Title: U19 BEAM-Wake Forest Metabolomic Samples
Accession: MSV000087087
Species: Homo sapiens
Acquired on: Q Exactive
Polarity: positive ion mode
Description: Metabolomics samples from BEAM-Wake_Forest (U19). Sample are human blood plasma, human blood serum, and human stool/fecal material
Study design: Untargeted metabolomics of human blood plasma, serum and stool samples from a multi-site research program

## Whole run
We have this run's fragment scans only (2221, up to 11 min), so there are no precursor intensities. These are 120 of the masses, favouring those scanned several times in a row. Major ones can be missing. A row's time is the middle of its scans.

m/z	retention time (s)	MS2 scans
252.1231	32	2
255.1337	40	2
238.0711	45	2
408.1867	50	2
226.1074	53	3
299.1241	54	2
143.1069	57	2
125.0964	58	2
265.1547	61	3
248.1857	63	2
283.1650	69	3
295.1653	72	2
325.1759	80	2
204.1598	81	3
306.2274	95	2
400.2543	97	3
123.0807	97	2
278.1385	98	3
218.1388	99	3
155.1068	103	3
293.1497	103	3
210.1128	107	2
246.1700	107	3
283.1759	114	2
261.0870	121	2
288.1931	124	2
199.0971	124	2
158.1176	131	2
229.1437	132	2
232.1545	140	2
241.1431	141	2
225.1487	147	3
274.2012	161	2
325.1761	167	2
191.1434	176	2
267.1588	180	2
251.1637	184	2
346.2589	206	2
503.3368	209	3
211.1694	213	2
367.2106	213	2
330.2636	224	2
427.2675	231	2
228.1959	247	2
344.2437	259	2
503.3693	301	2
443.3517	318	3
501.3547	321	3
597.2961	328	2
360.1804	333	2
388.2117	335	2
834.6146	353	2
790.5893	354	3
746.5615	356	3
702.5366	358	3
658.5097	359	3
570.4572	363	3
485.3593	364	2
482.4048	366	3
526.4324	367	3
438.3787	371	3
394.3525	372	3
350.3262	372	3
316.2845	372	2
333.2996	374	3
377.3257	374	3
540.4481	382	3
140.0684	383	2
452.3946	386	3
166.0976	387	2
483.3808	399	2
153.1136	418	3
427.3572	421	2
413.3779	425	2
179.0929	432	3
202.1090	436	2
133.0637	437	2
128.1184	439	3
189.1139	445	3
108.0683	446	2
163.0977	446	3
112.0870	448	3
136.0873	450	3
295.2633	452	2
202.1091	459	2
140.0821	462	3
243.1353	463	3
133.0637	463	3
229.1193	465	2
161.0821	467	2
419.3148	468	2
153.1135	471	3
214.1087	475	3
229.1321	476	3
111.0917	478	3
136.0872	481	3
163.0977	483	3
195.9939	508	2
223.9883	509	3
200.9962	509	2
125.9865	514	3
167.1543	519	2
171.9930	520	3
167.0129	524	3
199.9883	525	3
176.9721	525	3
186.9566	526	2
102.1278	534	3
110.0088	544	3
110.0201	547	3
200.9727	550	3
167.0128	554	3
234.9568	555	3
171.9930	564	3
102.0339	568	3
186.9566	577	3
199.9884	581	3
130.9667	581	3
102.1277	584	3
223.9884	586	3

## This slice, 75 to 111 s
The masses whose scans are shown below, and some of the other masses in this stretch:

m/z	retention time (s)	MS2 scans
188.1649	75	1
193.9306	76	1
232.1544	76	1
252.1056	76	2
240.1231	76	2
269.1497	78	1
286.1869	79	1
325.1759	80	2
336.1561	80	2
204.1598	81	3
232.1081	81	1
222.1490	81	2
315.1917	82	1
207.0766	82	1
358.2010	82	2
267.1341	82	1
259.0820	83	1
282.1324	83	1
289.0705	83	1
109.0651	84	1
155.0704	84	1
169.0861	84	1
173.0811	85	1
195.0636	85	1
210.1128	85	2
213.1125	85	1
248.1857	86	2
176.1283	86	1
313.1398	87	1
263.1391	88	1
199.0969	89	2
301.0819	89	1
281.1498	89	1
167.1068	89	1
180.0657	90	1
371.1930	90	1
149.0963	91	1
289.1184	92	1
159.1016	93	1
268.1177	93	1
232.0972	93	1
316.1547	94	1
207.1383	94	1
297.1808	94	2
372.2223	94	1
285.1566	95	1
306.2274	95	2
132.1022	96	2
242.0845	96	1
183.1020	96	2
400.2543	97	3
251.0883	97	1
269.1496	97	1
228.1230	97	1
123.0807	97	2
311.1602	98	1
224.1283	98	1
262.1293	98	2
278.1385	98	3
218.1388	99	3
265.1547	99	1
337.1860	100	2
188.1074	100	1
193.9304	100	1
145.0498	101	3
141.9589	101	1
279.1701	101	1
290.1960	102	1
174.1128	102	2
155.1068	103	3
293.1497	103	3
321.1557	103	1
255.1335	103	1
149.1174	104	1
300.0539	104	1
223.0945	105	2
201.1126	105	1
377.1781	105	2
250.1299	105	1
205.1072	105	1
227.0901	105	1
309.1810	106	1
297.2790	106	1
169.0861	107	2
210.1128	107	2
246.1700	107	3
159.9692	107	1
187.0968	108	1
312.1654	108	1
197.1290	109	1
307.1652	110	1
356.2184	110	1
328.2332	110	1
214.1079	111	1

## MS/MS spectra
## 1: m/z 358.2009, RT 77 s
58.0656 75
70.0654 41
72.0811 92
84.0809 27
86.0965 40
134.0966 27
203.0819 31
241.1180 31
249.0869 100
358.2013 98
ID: Low-mass fragments fit 86.0965 C5H12N+, 84.0809 C5H10N+, 72.0811 C4H10N+, 70.0654 C4H8N+, 58.0656 C3H8N+. Often a marker: 86.0965 (leucine or isoleucine immonium), 84.0809 (lysine or pipecolate immonium), 70.0654 (proline immonium); isomers are possible. Formula: undetermined. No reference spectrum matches.

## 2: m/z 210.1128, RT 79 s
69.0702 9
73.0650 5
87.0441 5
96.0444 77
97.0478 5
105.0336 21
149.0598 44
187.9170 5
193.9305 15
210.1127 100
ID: Ion formula C11H16NO3+; adduct and structure open. Estimated probability 0.96.
Candidates for C11H15NO3 [M+H]+, with the chance of each: N,N-bis(2-hydroxyethyl)benzamide, O=C(c1ccccc1)N(CCO)CCO: 22%; something else: 78%

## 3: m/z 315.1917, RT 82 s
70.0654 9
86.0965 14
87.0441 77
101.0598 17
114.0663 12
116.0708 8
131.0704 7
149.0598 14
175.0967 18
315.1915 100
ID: Ion formula probably C15H27N2O5+. This ion alone may not settle the call. Estimated probability 0.61.

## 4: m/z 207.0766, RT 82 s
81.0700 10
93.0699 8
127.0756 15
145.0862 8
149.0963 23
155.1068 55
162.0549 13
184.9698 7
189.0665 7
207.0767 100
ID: Neutral losses: H2O to 189.0665, CH3NO to 162.0549. Ion formula probably C10H11N2O3+. This scan alone may not settle the call.

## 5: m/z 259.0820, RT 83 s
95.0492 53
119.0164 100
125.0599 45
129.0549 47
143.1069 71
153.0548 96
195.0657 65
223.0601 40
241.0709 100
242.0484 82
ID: Neutral losses: H2O to 241.0709, 2 H2O to 223.0601, CH2O2 + H2O to 195.0657. Low-mass fragments fit 153.0548 C8H9O3+, 129.0549 C6H9O3+, 125.0599 C7H9O2+, 95.0492 C6H7O+. Formula: undetermined. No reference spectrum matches.

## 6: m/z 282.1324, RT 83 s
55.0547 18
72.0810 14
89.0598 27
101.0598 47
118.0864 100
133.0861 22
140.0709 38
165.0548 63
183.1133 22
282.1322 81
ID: Low-mass fragments fit 140.0709 C7H10NO2+, 133.0861 C6H13O3+, 118.0864 C5H12NO2+, 101.0598 C5H9O2+, 89.0598 C4H9O2+. Often a marker: 133.0861 (polyethylene glycol unit), 89.0598 (polyethylene glycol unit); isomers are possible. Formula: undetermined. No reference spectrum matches.

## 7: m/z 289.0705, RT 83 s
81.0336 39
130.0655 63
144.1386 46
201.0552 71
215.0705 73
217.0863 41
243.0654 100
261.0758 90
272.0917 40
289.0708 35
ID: Neutral losses: CO to 261.0758, CH2O2 to 243.0654, C2H2O3 to 215.0705. Low-mass fragments fit 130.0655 C9H8N+, 81.0336 C5H5O+. Often a marker: 130.0655 (indole methylene); isomers are possible. Formula: undetermined. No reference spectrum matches.

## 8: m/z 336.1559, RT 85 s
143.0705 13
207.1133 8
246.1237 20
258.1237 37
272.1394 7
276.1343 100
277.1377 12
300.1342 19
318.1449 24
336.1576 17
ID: Ion C16H22N3O5+, likely [M+H]+ of C16H21N3O5; structure open. Estimated probability 0.93.

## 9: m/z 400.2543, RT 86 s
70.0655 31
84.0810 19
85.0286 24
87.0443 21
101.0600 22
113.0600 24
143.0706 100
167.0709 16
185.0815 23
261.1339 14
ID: Ion formula probably C17H38NO9+. Estimated probability 0.68.

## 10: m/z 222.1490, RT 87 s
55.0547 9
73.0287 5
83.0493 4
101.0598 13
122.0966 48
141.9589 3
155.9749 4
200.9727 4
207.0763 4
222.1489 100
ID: Ion formula C13H20NO2+; adduct and structure open. Estimated probability 0.98.

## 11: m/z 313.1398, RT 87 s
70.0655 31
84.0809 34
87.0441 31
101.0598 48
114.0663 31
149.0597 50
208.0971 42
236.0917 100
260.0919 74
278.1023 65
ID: Neutral losses: H2O + NH3 to 278.1023. Ion C14H21N2O6+, likely [M+NH4]+ of C14H17NO6; structure open. Estimated probability 0.75.

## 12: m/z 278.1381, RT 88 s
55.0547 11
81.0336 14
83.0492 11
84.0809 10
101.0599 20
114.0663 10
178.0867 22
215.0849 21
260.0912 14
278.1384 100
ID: Ion formula probably C15H20NO4+. Estimated probability 0.70.

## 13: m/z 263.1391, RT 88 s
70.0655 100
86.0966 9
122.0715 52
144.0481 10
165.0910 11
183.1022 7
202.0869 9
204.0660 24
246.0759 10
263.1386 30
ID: Neutral losses: C3H9N to 204.0660. Ion C14H19N2O3+, likely [M+H]+ of C14H18N2O3; structure open. Estimated probability 0.78.
Candidates for C14H18N2O3 [M+H]+, with the chance of each: Prolylyphenylalanine, O=C(O)C(Cc1ccccc1)NC(=O)C1CCCN1: 10%; something else: 90%

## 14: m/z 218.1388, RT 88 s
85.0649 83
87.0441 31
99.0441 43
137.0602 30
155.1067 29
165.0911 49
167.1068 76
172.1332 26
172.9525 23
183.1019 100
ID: Ion formula C10H20NO4+; adduct and structure open. Estimated probability 1.00.

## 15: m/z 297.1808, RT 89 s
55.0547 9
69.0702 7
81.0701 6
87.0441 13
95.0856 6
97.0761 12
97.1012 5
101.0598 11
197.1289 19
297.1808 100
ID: Ion formula probably C15H25N2O4+. This scan alone may not settle the call. Estimated probability 0.75.

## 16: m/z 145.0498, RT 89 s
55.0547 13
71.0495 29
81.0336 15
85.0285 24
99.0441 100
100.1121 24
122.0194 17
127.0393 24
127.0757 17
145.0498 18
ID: Ion formula C6H9O4+; adduct and structure open. May be an in-source fragment. Estimated probability 1.00.

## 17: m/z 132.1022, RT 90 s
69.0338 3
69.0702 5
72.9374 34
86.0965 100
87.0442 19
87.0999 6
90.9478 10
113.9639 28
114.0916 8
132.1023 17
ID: Ion C6H14NO2+, likely [M+H]+ of C6H13NO2; structure open. Estimated probability 0.98. Class: Carboxylic acids and derivatives.
Candidates for C6H13NO2 [M+H]+, with the chance of each: Leucine, CC(C)CC(N)C(=O)O: 11%; Isoleucine, CCC(C)C(N)C(=O)O: 11%; Norleucine, CCCCC(N)C(=O)O: 5%; something else: 73%

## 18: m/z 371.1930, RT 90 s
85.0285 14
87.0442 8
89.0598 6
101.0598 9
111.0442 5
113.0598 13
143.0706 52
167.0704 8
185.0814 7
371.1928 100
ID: Ion formula probably C16H27N4O6+. This ion alone may not settle the call. Estimated probability 0.73.

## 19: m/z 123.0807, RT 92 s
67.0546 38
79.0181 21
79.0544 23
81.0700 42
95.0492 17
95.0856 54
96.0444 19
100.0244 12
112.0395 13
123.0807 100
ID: Ion formula C8H11O+; adduct and structure open. May be an in-source fragment. Estimated probability 1.00.

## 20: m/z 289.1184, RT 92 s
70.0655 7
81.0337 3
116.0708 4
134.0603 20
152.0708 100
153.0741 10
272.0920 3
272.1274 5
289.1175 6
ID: Ion formula probably C15H17N2O4+. Estimated probability 0.78.

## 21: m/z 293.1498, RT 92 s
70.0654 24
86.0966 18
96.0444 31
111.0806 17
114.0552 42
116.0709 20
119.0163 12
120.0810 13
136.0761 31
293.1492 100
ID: Ion formula probably C15H21N2O4+. Estimated probability 0.85.

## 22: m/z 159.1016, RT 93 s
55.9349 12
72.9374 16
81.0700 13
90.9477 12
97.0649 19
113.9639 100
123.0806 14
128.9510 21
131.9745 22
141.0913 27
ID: Neutral losses: H2O to 141.0913, 2 H2O to 123.0806. Ion C8H15O3+, likely [M+H]+ of C8H14O3; structure open. Some main peaks are unassigned, so the spectrum may be mixed.

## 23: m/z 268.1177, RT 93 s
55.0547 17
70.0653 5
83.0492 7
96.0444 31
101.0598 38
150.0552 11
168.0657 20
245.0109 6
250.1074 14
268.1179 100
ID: Ion formula C13H18NO5+; adduct and structure open. Estimated probability 0.98.

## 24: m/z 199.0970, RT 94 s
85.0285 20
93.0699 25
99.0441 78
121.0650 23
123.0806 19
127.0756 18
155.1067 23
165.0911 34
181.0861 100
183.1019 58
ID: Ion formula C10H15O4+; adduct and structure open. Estimated probability 1.00.

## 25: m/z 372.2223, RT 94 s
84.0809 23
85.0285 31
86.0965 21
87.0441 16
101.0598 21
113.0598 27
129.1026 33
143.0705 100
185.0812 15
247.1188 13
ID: Ion formula probably C15H34NO9+. Estimated probability 0.64.

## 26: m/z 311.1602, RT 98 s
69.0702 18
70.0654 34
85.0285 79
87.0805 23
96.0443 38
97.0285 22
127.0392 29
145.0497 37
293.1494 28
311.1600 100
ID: Ion C15H23N2O5+, likely [M+NH4]+ of C15H19NO5; structure open. Estimated probability 0.84.

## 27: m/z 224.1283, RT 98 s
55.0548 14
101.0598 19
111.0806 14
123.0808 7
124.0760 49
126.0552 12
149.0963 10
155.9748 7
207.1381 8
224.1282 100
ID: Ion formula C12H18NO3+; adduct and structure open. Estimated probability 0.91.

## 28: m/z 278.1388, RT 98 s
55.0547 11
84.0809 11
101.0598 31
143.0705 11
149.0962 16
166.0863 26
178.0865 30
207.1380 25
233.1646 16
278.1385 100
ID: Ion C15H20NO4+, likely [M+H]+ of C15H19NO4; structure open. Estimated probability 0.77.

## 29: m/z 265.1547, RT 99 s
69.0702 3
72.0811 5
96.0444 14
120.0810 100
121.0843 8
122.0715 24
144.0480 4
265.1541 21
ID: Ion formula C14H21N2O3+; adduct and structure open. Estimated probability 1.00. Class: Carboxylic acids and derivatives.

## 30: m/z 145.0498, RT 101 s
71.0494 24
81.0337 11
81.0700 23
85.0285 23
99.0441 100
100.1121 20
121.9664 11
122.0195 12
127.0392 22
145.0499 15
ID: Ion formula C6H9O4+; adduct and structure open. Estimated probability 1.00.

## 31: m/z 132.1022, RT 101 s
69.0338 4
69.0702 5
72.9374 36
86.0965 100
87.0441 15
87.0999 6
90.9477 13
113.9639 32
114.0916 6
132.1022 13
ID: Ion C6H14NO2+, likely [M+H]+ of C6H13NO2; structure open. Estimated probability 0.98. Class: Carboxylic acids and derivatives.
Candidates for C6H13NO2 [M+H]+, with the chance of each: Leucine, CC(C)CC(N)C(=O)O: 22%; Isoleucine, CCC(C)C(N)C(=O)O: 12%; Norleucine, CCCCC(N)C(=O)O: 5%; something else: 61%

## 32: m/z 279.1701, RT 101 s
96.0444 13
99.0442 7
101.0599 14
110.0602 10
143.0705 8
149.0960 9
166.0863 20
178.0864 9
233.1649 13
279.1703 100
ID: Ion formula C15H23N2O3+; adduct and structure open. Estimated probability 0.97. Class: Carboxylic acids and derivatives.

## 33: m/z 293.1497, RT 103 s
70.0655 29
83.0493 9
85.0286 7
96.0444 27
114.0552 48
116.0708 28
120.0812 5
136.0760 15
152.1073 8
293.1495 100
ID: Ion formula probably C15H21N2O4+. Estimated probability 0.78.

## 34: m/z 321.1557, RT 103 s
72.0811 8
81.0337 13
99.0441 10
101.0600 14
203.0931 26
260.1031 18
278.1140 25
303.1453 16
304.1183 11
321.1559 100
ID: Ion C15H21N4O4+, likely [M+H]+ of C15H20N4O4; structure open. Estimated probability 0.81.

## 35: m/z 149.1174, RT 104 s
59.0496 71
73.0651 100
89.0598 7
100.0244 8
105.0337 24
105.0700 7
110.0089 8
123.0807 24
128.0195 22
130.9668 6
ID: Ion C7H17O3+, likely [M+H]+ of C7H16O3; structure open. Estimated probability 0.96. Class: Organooxygen compounds.

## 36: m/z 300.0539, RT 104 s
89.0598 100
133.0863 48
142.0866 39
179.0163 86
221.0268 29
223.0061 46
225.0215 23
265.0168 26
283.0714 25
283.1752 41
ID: Formula C12H13NO6S ([M+H]+), rings plus double bonds: 7. No structure assigned.

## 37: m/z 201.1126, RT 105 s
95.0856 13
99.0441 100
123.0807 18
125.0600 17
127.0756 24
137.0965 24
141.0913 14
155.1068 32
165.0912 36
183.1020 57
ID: Ion C10H17O4+, likely [M+H]+ of C10H16O4; structure open. Estimated probability 0.90.
Candidates for C10H16O4 [M+H]+, with the chance of each: 6,9-dioxo-decanoic acid, CC(=O)CCC(=O)CCCCC(=O)O: 31%; something else: 69%

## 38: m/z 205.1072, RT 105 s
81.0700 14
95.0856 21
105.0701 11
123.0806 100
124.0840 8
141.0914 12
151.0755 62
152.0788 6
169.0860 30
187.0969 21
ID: Ion C9H17O5+, likely [M+H]+ of C9H16O5; structure open. Estimated probability 0.98.

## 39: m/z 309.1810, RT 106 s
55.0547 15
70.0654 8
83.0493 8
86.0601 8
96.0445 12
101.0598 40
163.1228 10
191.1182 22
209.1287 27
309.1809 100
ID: Ion formula C16H25N2O4+; adduct and structure open. Estimated probability 0.98.

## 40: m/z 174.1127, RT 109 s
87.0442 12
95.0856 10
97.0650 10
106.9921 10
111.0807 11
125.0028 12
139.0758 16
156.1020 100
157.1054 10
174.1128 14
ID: Ion C8H16NO3+, likely [M+H]+ of C8H15NO3; structure open. Estimated probability 0.78.

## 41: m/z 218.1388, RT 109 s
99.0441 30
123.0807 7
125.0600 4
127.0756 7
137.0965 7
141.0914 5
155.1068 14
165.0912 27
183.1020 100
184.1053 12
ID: Ion C10H20NO4+, likely [M+NH4]+ of C10H16O4; structure open. Estimated probability 0.99.
Candidates for C10H16O4 [M+NH4]+, with the chance of each: 6,9-dioxo-decanoic acid, CC(=O)CCC(=O)CCCCC(=O)O: 18%; something else: 82%

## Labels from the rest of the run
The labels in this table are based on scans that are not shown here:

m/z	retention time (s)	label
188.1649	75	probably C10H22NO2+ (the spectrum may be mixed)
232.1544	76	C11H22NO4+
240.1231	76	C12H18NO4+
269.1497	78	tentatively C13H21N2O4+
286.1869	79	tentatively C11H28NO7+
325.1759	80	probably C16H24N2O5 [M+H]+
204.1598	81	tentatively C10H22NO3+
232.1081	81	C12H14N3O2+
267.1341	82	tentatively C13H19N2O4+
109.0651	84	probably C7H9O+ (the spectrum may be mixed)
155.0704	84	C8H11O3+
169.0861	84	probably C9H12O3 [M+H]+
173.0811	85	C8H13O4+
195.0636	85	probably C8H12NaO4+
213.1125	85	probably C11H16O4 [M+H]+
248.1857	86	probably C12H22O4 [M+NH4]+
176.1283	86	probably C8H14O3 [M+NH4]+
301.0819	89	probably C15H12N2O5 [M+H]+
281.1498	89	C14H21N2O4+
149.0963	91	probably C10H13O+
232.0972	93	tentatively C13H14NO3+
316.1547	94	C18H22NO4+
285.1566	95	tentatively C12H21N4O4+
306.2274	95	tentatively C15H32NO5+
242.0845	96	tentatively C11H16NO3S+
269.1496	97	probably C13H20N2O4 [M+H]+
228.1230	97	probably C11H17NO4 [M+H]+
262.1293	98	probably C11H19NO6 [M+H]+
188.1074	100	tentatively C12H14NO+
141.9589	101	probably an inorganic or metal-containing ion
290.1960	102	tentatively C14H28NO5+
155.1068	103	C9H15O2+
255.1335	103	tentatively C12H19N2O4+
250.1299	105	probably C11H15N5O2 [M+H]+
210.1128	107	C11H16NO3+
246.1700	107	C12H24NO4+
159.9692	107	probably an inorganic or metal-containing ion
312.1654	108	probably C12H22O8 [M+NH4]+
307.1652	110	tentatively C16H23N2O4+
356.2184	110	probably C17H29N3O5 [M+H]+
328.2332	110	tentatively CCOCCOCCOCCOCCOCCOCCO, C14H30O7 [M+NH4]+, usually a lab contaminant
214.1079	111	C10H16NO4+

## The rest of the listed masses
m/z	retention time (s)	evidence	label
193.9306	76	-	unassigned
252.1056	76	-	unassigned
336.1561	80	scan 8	probably C16H21N3O5 [M+H]+
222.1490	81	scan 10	C13H20NO2+
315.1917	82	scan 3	tentatively C15H27N2O5+
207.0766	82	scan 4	tentatively C10H11N2O3+
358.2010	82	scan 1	unassigned
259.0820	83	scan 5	unassigned
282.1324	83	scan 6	unassigned
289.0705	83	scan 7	unassigned
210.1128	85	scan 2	C11H16NO3+
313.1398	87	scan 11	probably C14H17NO6 [M+NH4]+
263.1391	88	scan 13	probably C14H18N2O3 [M+H]+
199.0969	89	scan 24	C10H15O4+
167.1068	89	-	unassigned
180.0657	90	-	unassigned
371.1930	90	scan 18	tentatively C16H27N4O6+
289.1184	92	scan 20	tentatively C15H17N2O4+
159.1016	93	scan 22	probably C8H14O3 [M+H]+ (the spectrum may be mixed)
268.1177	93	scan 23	C13H18NO5+
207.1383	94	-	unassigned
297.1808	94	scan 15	tentatively C15H25N2O4+
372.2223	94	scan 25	tentatively C15H34NO9+
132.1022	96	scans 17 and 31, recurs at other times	probably C6H13NO2 [M+H]+ (perhaps background, or a peak's tail)
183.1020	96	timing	probably [M+H-H2O]+ of the molecule that gives 218.1388 (C10H16O4)
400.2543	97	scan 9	tentatively C17H38NO9+
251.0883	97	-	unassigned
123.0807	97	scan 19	C8H11O+
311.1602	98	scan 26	probably C15H19NO5 [M+NH4]+
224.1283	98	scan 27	C12H18NO3+
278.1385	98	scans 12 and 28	probably C15H19NO4 [M+H]+
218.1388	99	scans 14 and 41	probably C10H16O4 [M+NH4]+
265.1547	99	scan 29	C14H21N2O3+
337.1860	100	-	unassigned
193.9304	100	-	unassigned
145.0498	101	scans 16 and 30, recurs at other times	C6H9O4+ (perhaps background, or a peak's tail)
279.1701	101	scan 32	C15H23N2O3+
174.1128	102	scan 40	probably C8H15NO3 [M+H]+
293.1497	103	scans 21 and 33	tentatively C15H21N2O4+
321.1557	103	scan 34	probably C15H20N4O4 [M+H]+
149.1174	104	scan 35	probably C7H16O3 [M+H]+
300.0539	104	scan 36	probably C12H13NO6S [M+H]+
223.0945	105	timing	probably [M+Na]+ of the molecule that gives 201.1126 (C10H16O4)
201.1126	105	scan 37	probably C10H16O4 [M+H]+
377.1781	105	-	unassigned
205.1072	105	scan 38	probably C9H16O5 [M+H]+
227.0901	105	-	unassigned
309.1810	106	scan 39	C16H25N2O4+
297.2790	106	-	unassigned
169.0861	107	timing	probably [M+H-2H2O]+ of the molecule that gives 205.1072 (C9H16O5)
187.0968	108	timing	probably [M+H-H2O]+ of the molecule that gives 205.1072 (C9H16O5)
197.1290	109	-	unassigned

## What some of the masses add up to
- At 99 s, 2 masses probably come from one molecule, C10H16O4: 218.1388 [M+NH4]+ and 183.1020 [M+H-H2O]+.
- At 105 s, 2 masses probably come from one molecule, C10H16O4: 201.1126 [M+H]+ and 223.0945 [M+Na]+.
- At 105 s, 3 masses probably come from one molecule, C9H16O5: 205.1072 [M+H]+, 187.0968 [M+H-H2O]+ and 169.0861 [M+H-2H2O]+.